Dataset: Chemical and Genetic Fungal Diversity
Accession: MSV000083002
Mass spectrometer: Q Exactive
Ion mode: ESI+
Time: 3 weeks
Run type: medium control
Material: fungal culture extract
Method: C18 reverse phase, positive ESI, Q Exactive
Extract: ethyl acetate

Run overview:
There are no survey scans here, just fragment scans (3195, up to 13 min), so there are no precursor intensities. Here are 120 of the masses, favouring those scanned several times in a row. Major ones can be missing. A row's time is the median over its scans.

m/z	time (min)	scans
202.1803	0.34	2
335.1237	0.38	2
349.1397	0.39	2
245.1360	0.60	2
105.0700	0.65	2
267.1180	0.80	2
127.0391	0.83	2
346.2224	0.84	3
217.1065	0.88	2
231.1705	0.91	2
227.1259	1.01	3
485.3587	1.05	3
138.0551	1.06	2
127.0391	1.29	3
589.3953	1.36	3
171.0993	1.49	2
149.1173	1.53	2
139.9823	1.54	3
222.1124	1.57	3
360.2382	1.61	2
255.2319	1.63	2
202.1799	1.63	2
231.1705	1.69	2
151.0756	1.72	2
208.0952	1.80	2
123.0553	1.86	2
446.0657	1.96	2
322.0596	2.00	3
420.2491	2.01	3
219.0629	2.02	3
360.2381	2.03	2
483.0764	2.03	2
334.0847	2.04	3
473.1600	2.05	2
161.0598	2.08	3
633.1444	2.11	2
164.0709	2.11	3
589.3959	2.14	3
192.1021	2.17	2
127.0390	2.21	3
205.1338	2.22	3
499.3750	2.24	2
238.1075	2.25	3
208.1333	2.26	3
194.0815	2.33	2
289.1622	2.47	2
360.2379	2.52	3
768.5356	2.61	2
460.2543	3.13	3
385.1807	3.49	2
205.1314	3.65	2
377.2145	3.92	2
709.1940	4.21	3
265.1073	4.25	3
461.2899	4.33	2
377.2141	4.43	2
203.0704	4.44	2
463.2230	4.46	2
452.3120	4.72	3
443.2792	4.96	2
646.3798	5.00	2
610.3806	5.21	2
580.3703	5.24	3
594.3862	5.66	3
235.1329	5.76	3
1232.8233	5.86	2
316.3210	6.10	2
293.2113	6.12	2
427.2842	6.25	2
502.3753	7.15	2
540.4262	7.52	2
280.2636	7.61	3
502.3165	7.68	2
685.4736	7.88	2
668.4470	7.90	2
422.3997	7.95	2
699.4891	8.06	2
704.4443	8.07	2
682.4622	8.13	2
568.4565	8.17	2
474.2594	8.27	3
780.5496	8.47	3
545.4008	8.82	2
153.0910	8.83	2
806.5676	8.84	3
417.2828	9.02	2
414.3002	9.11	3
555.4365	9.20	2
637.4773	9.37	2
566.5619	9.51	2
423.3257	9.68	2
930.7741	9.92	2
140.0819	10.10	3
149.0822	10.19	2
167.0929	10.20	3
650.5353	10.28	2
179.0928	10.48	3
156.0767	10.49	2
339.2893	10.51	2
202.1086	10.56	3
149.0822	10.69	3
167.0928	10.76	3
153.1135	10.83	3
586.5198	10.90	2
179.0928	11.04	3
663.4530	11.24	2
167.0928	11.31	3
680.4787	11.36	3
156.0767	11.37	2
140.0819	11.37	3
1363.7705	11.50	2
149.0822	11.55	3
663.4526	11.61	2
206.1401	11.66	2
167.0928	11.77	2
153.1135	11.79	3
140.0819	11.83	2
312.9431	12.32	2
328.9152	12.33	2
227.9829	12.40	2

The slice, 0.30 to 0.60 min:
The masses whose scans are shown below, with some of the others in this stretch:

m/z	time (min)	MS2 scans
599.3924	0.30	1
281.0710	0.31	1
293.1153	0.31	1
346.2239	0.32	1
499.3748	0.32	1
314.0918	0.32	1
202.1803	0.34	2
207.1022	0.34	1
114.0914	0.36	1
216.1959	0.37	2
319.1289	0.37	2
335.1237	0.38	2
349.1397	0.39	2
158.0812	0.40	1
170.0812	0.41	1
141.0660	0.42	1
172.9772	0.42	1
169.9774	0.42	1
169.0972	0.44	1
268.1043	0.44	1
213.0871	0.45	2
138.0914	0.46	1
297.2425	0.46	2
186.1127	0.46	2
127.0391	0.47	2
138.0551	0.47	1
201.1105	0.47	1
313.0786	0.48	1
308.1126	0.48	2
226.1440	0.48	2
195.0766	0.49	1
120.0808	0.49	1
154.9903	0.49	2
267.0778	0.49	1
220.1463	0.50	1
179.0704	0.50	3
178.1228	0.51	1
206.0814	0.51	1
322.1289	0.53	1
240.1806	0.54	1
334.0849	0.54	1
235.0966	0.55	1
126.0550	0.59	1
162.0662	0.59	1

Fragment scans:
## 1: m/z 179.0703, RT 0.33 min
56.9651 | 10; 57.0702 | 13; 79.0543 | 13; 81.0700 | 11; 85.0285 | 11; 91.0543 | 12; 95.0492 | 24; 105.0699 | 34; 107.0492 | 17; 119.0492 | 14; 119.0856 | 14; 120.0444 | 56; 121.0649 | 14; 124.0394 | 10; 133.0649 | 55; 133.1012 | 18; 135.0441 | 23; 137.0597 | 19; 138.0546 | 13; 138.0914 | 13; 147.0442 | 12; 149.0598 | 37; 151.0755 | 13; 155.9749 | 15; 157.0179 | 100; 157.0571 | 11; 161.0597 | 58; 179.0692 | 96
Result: Likely formula C10H10O3 ([M+H]+, ion C10H11O3+).
Annotated peaks:
- 79.0543 C6H7+ (loss of C4H4O3)
- 81.0700 C6H9+ (loss of C4H2O3)
- 85.0285 C4H5O2+ (loss of C6H6O)
- 91.0543 C7H7+ (loss of C3H4O3)
- 95.0492 C6H7O+ (loss of C4H4O2)
- 105.0699 C8H9+ (loss of C2H2O3)
- 107.0492 C7H7O+ (loss of C3H4O2)
- 119.0492 C8H7O+ (loss of C2H4O2)
- 121.0649 C8H9O+ (loss of C2H2O2)
- 133.0649 C9H9O+ (loss of CH2O2)
- 135.0441 C8H7O2+ (loss of C2H4O)
- 137.0597 C8H9O2+ (loss of C2H2O)
- 147.0442 C9H7O2+ (loss of CH4O)
- 149.0598 C9H9O2+ (loss of CH2O)
- 151.0755 C9H11O2+ (loss of CO)
- 161.0597 C10H9O2+ (loss of H2O)
- 179.0692 C10H11O3+ (precursor)

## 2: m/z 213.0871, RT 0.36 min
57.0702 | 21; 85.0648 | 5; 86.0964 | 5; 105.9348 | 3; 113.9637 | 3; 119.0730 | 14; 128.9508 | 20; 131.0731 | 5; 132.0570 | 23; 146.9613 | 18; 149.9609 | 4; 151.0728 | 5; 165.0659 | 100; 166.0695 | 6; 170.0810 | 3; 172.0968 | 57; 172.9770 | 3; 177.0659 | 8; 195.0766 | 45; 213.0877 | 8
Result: Tentatively NC(CO)C(O)c1ccc([N+](=O)[O-])cc1 (C9H12N2O4, [M+H]+). Likely class: Benzene and substituted derivatives.
Annotated peaks:
- 57.0702 C4H9+ (loss of C5H4N2O4)
- 85.0648 C5H9O+ (loss of C4H4N2O3)
- 119.0730 C8H9N+•
- 165.0659 C8H9N2O2+ (loss of CH4O2)
- 177.0659 C9H9N2O2+ (loss of 2 H2O)
- 195.0766 C9H11N2O3+ (loss of H2O)
- 213.0877 C9H13N2O4+ (precursor)
Chance of each structure for C9H12N2O4 [M+H]+:
- 0.65 NC(CO)C(O)c1ccc([N+](=O)[O-])cc1
- 0.35 none of these

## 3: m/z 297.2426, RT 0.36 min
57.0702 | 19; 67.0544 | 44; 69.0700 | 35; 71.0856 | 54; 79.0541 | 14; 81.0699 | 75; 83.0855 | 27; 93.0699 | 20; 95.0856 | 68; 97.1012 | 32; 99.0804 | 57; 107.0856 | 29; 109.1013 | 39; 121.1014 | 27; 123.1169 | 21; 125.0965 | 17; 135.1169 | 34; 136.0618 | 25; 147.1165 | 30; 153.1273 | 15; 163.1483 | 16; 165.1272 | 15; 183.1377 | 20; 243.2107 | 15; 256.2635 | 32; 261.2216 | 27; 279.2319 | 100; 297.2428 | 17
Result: Ion formula C18H33O3+; adduct and structure open.
Annotated peaks:
- 57.0702 C4H9+
- 67.0544 C5H7+
- 69.0700 C5H9+
- 71.0856 C5H11+
- 79.0541 C6H7+
- 81.0699 C6H9+
- 83.0855 C6H11+
- 93.0699 C7H9+
- 95.0856 C7H11+
- 97.1012 C7H13+
- 99.0804 C6H11O+ (loss of C12H22O2)
- 107.0856 C8H11+ (loss of C10H22O3)
- 109.1013 C8H13+ (loss of C10H20O3)
- 121.1014 C9H13+ (loss of C9H20O3)
- 123.1169 C9H15+ (loss of C9H18O3)
- 125.0965 C8H13O+ (loss of C10H20O2)
- 135.1169 C10H15+ (loss of C8H18O3)
- 147.1165 C11H15+
- 153.1273 C10H17O+ (loss of C8H16O2)
- 163.1483 C12H19+ (loss of C6H14O3)
- 165.1272 C11H17O+ (loss of C7H16O2)
- 183.1377 C11H19O2+ (loss of C7H14O)
- 243.2107 C18H27+ (loss of 3 H2O)
- 261.2216 C18H29O+ (loss of 2 H2O)
- 279.2319 C18H31O2+ (loss of H2O)
- 297.2428 C18H33O3+ (precursor)

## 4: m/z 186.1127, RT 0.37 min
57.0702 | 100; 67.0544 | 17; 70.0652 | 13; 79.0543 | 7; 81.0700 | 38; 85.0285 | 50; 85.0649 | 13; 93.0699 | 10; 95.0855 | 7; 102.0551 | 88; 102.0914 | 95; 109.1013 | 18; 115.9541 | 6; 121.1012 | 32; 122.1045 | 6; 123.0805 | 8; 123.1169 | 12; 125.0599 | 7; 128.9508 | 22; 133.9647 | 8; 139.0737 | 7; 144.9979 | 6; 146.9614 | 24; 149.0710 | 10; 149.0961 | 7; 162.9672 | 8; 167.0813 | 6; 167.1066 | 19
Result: Likely formula C9H15NO3 ([M+H]+, ion C9H16NO3+).
Annotated peaks:
- 57.0702 C4H9+ (loss of C5H7NO3)
- 67.0544 C5H7+ (loss of C4H9NO3)
- 70.0652 C4H8N+ (loss of C5H8O3)
- 79.0543 C6H7+ (loss of C3H9NO3)
- 81.0700 C6H9+ (loss of C3H7NO3)
- 85.0285 C4H5O2+ (loss of C5H11NO)
- 85.0649 C5H9O+ (loss of C4H7NO2)
- 93.0699 C7H9+ (loss of C2H7NO3)
- 95.0855 C7H11+ (loss of C2H5NO3)
- 102.0551 C4H8NO2+ (loss of C5H8O)
- 102.0914 C5H12NO+ (loss of C4H4O2)
- 109.1013 C8H13+ (loss of CH3NO3)
- 123.0805 C8H11O+ (loss of CH5NO2)
- 125.0599 C7H9O2+ (loss of C2H7NO)
Chance of each structure for C9H15NO3 [M+H]+:
- 0.07 CC(=O)CC(=O)NC(=O)CC(C)C (in silico)
- 0.06 2-methyl-N-(3-oxobutanoyl)butanamide, CCC(C)C(=O)NC(=O)CC(C)=O
- 0.04 N-(3-oxobutanoyl)pentanamide, CCCCC(=O)NC(=O)CC(C)=O
- 0.83 none of these

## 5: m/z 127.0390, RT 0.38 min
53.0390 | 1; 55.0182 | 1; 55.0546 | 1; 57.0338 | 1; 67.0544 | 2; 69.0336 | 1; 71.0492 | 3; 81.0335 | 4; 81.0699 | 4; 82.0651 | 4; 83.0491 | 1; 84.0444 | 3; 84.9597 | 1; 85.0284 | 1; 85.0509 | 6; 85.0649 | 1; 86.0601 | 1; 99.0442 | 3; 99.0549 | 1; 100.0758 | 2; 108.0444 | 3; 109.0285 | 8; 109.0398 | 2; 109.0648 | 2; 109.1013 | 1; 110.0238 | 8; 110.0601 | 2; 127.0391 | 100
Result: Ion formula C6H7O3+; adduct and structure open.

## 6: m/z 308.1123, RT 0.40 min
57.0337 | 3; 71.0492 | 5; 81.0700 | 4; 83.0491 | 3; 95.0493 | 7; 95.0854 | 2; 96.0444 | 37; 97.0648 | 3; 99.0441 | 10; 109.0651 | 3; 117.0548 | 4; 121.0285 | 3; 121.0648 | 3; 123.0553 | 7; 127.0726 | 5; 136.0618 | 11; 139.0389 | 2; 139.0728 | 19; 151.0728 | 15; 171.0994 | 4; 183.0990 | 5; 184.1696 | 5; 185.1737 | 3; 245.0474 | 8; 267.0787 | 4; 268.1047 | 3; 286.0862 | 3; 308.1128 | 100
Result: Fragments with one fitting formula: 139.0389 C7H7O3+, 136.0618 C5H6N5+, 123.0553 C6H7N2O+, 121.0648 C8H9O+, 117.0548 C5H9O3+, 109.0651 C7H9O+, 99.0441 C5H7O2+, 97.0648 C6H9O+, 96.0444 C5H6NO+, 95.0854 C7H11+, 95.0493 C6H7O+, 83.0491 C5H7O+, 81.0700 C6H9+, 71.0492 C4H7O+, 57.0337 C3H5O+. Commonly read as 136.0618 (protonated adenine), though other structures fit.

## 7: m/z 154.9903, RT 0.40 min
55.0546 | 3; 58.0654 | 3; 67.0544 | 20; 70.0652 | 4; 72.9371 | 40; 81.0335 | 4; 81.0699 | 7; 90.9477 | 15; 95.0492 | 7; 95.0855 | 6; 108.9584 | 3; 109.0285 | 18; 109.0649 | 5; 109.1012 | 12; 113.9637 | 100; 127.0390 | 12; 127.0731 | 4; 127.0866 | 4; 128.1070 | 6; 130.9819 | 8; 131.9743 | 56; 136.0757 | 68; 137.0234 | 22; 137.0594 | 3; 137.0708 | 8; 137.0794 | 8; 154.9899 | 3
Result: Reads as iron adduct ion (FeC4H7N2O+).

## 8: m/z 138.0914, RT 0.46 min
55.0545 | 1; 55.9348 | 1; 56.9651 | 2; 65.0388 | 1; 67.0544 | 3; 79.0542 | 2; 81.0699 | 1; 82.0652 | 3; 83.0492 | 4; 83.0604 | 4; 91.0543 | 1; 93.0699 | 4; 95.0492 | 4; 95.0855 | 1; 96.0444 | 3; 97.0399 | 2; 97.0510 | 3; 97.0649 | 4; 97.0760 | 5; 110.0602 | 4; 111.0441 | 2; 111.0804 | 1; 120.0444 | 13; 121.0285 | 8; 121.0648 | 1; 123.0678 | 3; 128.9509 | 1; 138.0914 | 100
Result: Likely formula C8H11NO ([M+H]+, ion C8H12NO+).

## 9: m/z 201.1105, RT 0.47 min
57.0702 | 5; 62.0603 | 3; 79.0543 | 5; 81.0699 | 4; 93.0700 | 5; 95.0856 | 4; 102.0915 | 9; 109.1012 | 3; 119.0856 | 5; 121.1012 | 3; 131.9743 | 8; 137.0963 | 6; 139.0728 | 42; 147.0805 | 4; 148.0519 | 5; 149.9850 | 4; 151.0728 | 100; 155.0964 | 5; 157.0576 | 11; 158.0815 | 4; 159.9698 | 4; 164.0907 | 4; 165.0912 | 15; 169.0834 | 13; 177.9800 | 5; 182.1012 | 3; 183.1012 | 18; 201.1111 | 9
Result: Neutral losses: CH4O to 169.0834. Fragments with one fitting formula: 137.0963 C9H13O+, 57.0702 C4H9+.

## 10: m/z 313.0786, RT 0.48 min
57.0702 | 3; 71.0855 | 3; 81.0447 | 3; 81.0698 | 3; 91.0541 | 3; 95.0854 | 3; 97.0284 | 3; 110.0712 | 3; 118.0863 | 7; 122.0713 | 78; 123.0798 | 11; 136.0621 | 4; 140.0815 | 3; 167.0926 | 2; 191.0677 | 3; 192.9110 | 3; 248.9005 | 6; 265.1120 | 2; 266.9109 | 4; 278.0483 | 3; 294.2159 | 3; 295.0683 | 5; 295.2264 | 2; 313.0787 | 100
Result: Ion formula probably C12H17N4O2S2+.
Annotated peaks:
- 81.0447 C4H5N2+
- 81.0698 C6H9+
- 110.0712 C5H8N3+
- 118.0863 C5H12NO2+ (loss of C7H5N3S2)
- 122.0713 C6H8N3+ (loss of C6H9NO2S2)
- 123.0798 C8H11O+ (loss of C4H6N4OS2)
- 140.0815 C6H10N3O+ (loss of C6H7NOS2)
- 295.0683 C12H15N4OS2+ (loss of H2O)
- 313.0787 C12H17N4O2S2+ (precursor)

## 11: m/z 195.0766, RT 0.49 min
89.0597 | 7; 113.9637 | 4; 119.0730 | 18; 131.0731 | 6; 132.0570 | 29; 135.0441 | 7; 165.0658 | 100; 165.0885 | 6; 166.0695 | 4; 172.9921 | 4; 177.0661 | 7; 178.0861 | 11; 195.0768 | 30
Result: Comes out with scan 2, and the two masses fit one molecule, C9H12N2O4, as [M+H]+ there and [M+H-H2O]+ here. So this ion is probably C9H11N2O3+.
Annotated peaks:
- 119.0730 C8H9N+•
- 135.0441 C8H7O2+ (loss of CH4N2O)
- 165.0658 C8H9N2O2+ (loss of CH2O)
- 177.0661 C9H9N2O2+ (loss of H2O)
- 195.0768 C9H11N2O3+ (precursor)

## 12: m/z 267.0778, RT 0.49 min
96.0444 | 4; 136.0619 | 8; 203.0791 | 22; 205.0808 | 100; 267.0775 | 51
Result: Ion formula C10H16N2NaO3S+; adduct and structure open. This ion alone may not settle the call. Much of the strong signal is not assigned to this ion.

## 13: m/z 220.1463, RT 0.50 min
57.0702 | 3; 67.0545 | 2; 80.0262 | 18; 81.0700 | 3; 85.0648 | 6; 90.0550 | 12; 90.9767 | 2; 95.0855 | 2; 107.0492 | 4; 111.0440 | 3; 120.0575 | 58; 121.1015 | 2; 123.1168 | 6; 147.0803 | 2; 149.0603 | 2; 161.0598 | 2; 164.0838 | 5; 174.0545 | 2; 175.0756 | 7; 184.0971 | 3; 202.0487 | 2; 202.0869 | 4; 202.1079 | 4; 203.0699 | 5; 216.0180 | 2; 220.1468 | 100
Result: Likely formula C11H22ClNO ([M+H]+, ion C11H23ClNO+).
Annotated peaks:
- 57.0702 C4H9+ (loss of C7H14ClNO)
- 80.0262 C2H7ClN+ (loss of C9H16O)
- 81.0700 C6H9+
- 85.0648 C5H9O+ (loss of C6H14ClN)
- 120.0575 C5H11ClN+ (loss of C6H12O)
- 123.1168 C9H15+
- 164.0838 C7H15ClNO+ (loss of C4H8)
- 220.1468 C11H23ClNO+ (precursor)
Chance of each structure for C11H22ClNO [M+H]+:
- 0.18 CC1(C)CC(O)CC(C)(C)N1CCCl (in silico)
- 0.82 none of these

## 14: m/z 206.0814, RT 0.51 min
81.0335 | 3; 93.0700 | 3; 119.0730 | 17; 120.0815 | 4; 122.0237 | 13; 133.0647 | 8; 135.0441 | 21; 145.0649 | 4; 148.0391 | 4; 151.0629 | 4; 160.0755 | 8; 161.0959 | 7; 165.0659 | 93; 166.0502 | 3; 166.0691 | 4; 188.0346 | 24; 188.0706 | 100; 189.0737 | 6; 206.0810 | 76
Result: Likely formula C11H11NO3 ([M+H]+, ion C11H12NO3+).
Annotated peaks:
- 119.0730 C8H9N+•
- 122.0237 C6H4NO2+ (loss of C5H8O)
- 133.0647 C9H9O+ (loss of C2H3NO2)
- 135.0441 C8H7O2+ (loss of C3H5NO)
- 160.0755 C10H10NO+ (loss of CH2O2)
- 188.0706 C11H10NO2+ (loss of H2O)
- 206.0810 C11H12NO3+ (precursor)

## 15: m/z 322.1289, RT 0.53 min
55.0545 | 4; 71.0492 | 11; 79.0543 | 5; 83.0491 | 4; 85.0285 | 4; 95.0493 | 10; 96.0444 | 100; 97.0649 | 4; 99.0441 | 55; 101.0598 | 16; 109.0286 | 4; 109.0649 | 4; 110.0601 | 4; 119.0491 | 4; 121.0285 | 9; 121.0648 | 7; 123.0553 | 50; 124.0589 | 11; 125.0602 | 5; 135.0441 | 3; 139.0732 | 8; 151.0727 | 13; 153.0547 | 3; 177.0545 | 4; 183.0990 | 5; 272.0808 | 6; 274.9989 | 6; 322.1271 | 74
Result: Fragments with one fitting formula: 123.0553 C6H7N2O+, 121.0648 C8H9O+, 101.0598 C5H9O2+, 99.0441 C5H7O2+, 96.0444 C5H6NO+, 95.0493 C6H7O+, 79.0543 C6H7+, 71.0492 C4H7O+.

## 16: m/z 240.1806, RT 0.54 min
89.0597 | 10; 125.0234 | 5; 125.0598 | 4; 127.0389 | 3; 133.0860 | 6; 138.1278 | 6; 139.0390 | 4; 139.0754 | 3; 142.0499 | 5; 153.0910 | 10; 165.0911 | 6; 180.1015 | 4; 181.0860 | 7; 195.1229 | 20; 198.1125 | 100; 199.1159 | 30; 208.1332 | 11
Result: Ion formula probably C10H26NO5+. This scan alone may not settle the call. Much of the strong signal is not assigned to this ion.

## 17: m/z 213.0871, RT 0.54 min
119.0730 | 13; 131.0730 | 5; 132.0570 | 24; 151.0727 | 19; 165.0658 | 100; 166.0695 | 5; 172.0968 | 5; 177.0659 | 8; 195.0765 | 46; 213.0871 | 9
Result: [M+H]+ of C9H12N2O4; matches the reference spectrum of NC(CO)C(O)c1ccc([N+](=O)[O-])cc1.
Annotated peaks:
- 119.0730 C8H9N+•
- 165.0658 C8H9N2O2+ (loss of CH4O2)
- 177.0659 C9H9N2O2+ (loss of 2 H2O)
- 195.0765 C9H11N2O3+ (loss of H2O)
- 213.0871 C9H13N2O4+ (precursor)

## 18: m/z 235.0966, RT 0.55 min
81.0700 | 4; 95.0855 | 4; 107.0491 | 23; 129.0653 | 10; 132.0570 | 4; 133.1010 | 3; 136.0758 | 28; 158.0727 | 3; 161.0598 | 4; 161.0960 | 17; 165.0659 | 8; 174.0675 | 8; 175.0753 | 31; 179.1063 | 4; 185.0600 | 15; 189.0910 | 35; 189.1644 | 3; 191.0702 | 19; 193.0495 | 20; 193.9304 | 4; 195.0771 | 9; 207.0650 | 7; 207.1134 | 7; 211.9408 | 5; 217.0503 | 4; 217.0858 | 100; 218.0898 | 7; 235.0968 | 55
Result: Likely formula C13H14O4 ([M+H]+, ion C13H15O4+).
Annotated peaks:
- 107.0491 C7H7O+ (loss of C6H8O3)
- 161.0960 C11H13O+ (loss of C2H2O3)
- 175.0753 C11H11O2+ (loss of C2H4O2)
- 179.1063 C11H15O2+ (loss of C2O2)
- 185.0600 C12H9O2+
- 189.0910 C12H13O2+ (loss of CH2O2)
- 191.0702 C11H11O3+ (loss of C2H4O)
- 193.0495 C10H9O4+ (loss of C3H6)
- 207.0650 C11H11O4+ (loss of C2H4)
- 217.0858 C13H13O3+ (loss of H2O)
- 235.0968 C13H15O4+ (precursor)

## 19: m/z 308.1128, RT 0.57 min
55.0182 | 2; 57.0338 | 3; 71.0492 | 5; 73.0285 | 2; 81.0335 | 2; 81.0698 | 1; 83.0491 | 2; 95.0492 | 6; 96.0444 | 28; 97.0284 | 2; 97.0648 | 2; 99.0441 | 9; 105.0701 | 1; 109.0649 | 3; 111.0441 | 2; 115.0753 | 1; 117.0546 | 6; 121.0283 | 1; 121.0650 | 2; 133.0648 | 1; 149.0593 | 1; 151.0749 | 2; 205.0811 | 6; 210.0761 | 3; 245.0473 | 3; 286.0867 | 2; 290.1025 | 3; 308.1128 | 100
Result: Ion formula probably C15H18NO6+.
Annotated peaks:
- 55.0182 C3H3O+
- 57.0338 C3H5O+
- 71.0492 C4H7O+
- 73.0285 C3H5O2+
- 81.0335 C5H5O+
- 81.0698 C6H9+
- 83.0491 C5H7O+
- 95.0492 C6H7O+
- 96.0444 C5H6NO+
- 97.0284 C5H5O2+
- 97.0648 C6H9O+
- 99.0441 C5H7O2+
- 105.0701 C8H9+
- 109.0649 C7H9O+ (loss of C8H9NO5)
- 111.0441 C6H7O2+ (loss of C9H11NO4)
- 115.0753 C6H11O2+ (loss of C9H7NO4)
- 117.0546 C5H9O3+ (loss of C10H9NO3)
- 121.0283 C7H5O2+ (loss of C8H13NO4)
- 121.0650 C8H9O+ (loss of C7H9NO5)
- 133.0648 C9H9O+ (loss of C6H9NO5)
- 149.0593 C9H9O2+ (loss of C6H9NO4)
- 151.0749 C9H11O2+ (loss of C6H7NO4)
- 210.0761 C10H12NO4+ (loss of C5H6O2)
- 290.1025 C15H16NO5+ (loss of H2O)
- 308.1128 C15H18NO6+ (precursor)

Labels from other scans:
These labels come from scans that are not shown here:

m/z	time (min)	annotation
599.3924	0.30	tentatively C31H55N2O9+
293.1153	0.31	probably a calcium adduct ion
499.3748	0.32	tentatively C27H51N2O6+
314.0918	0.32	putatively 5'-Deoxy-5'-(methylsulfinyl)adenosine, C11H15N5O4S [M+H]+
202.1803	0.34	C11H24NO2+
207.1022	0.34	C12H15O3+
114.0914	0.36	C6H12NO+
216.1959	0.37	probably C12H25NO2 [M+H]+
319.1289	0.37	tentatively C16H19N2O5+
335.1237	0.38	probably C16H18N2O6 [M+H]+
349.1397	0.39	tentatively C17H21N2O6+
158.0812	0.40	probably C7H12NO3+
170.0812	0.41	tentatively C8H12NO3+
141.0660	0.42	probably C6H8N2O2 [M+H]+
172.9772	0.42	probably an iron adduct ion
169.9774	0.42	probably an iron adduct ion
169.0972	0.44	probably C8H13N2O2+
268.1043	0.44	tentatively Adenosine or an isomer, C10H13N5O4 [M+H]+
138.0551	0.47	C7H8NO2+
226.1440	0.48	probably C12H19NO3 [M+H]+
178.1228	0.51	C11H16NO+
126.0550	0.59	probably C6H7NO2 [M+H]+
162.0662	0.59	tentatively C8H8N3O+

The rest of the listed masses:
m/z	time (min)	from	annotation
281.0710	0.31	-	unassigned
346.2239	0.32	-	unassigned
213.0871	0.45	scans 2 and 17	putatively NC(CO)C(O)c1ccc([N+](=O)[O-])cc1, C9H12N2O4 [M+H]+
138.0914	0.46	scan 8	probably C8H11NO [M+H]+
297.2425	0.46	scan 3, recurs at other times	C18H33O3+ (perhaps background, or a peak's tail)
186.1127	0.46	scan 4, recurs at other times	probably C9H15NO3 [M+H]+ (perhaps background, or a peak's tail)
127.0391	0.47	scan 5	probably C6H7O3+
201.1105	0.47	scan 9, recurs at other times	unassigned (perhaps background, or a peak's tail)
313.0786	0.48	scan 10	tentatively C12H17N4O2S2+
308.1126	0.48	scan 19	tentatively C15H18NO6+
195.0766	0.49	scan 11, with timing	probably [M+H-H2O]+ of the molecule that gives 213.0871 (putatively NC(CO)C(O)c1ccc([N+](=O)[O-])cc1)
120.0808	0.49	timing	probably [M+H-H2O]+ of the molecule that gives 138.0914 (C8H11NO)
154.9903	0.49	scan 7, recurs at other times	probably an iron adduct ion (perhaps background, or a peak's tail)
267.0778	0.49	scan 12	probably C10H16N2NaO3S+ (the spectrum may be mixed)
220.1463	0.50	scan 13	probably C11H22ClNO [M+H]+
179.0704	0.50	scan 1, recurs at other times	probably C10H10O3 [M+H]+ (perhaps background, or a peak's tail)
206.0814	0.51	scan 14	probably C11H11NO3 [M+H]+
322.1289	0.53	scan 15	unassigned
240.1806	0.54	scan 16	tentatively C10H26NO5+ (the spectrum may be mixed)
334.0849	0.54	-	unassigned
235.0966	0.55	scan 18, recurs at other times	probably C13H14O4 [M+H]+ (perhaps background, or a peak's tail)

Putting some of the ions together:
- At 0.45 min, 2 masses probably come from one molecule, putatively NC(CO)C(O)c1ccc([N+](=O)[O-])cc1 (C9H12N2O4): 213.0871 [M+H]+ and 195.0766 [M+H-H2O]+.
- At 0.46 min, 2 masses probably come from one molecule, C8H11NO: 138.0914 [M+H]+ and 120.0808 [M+H-H2O]+.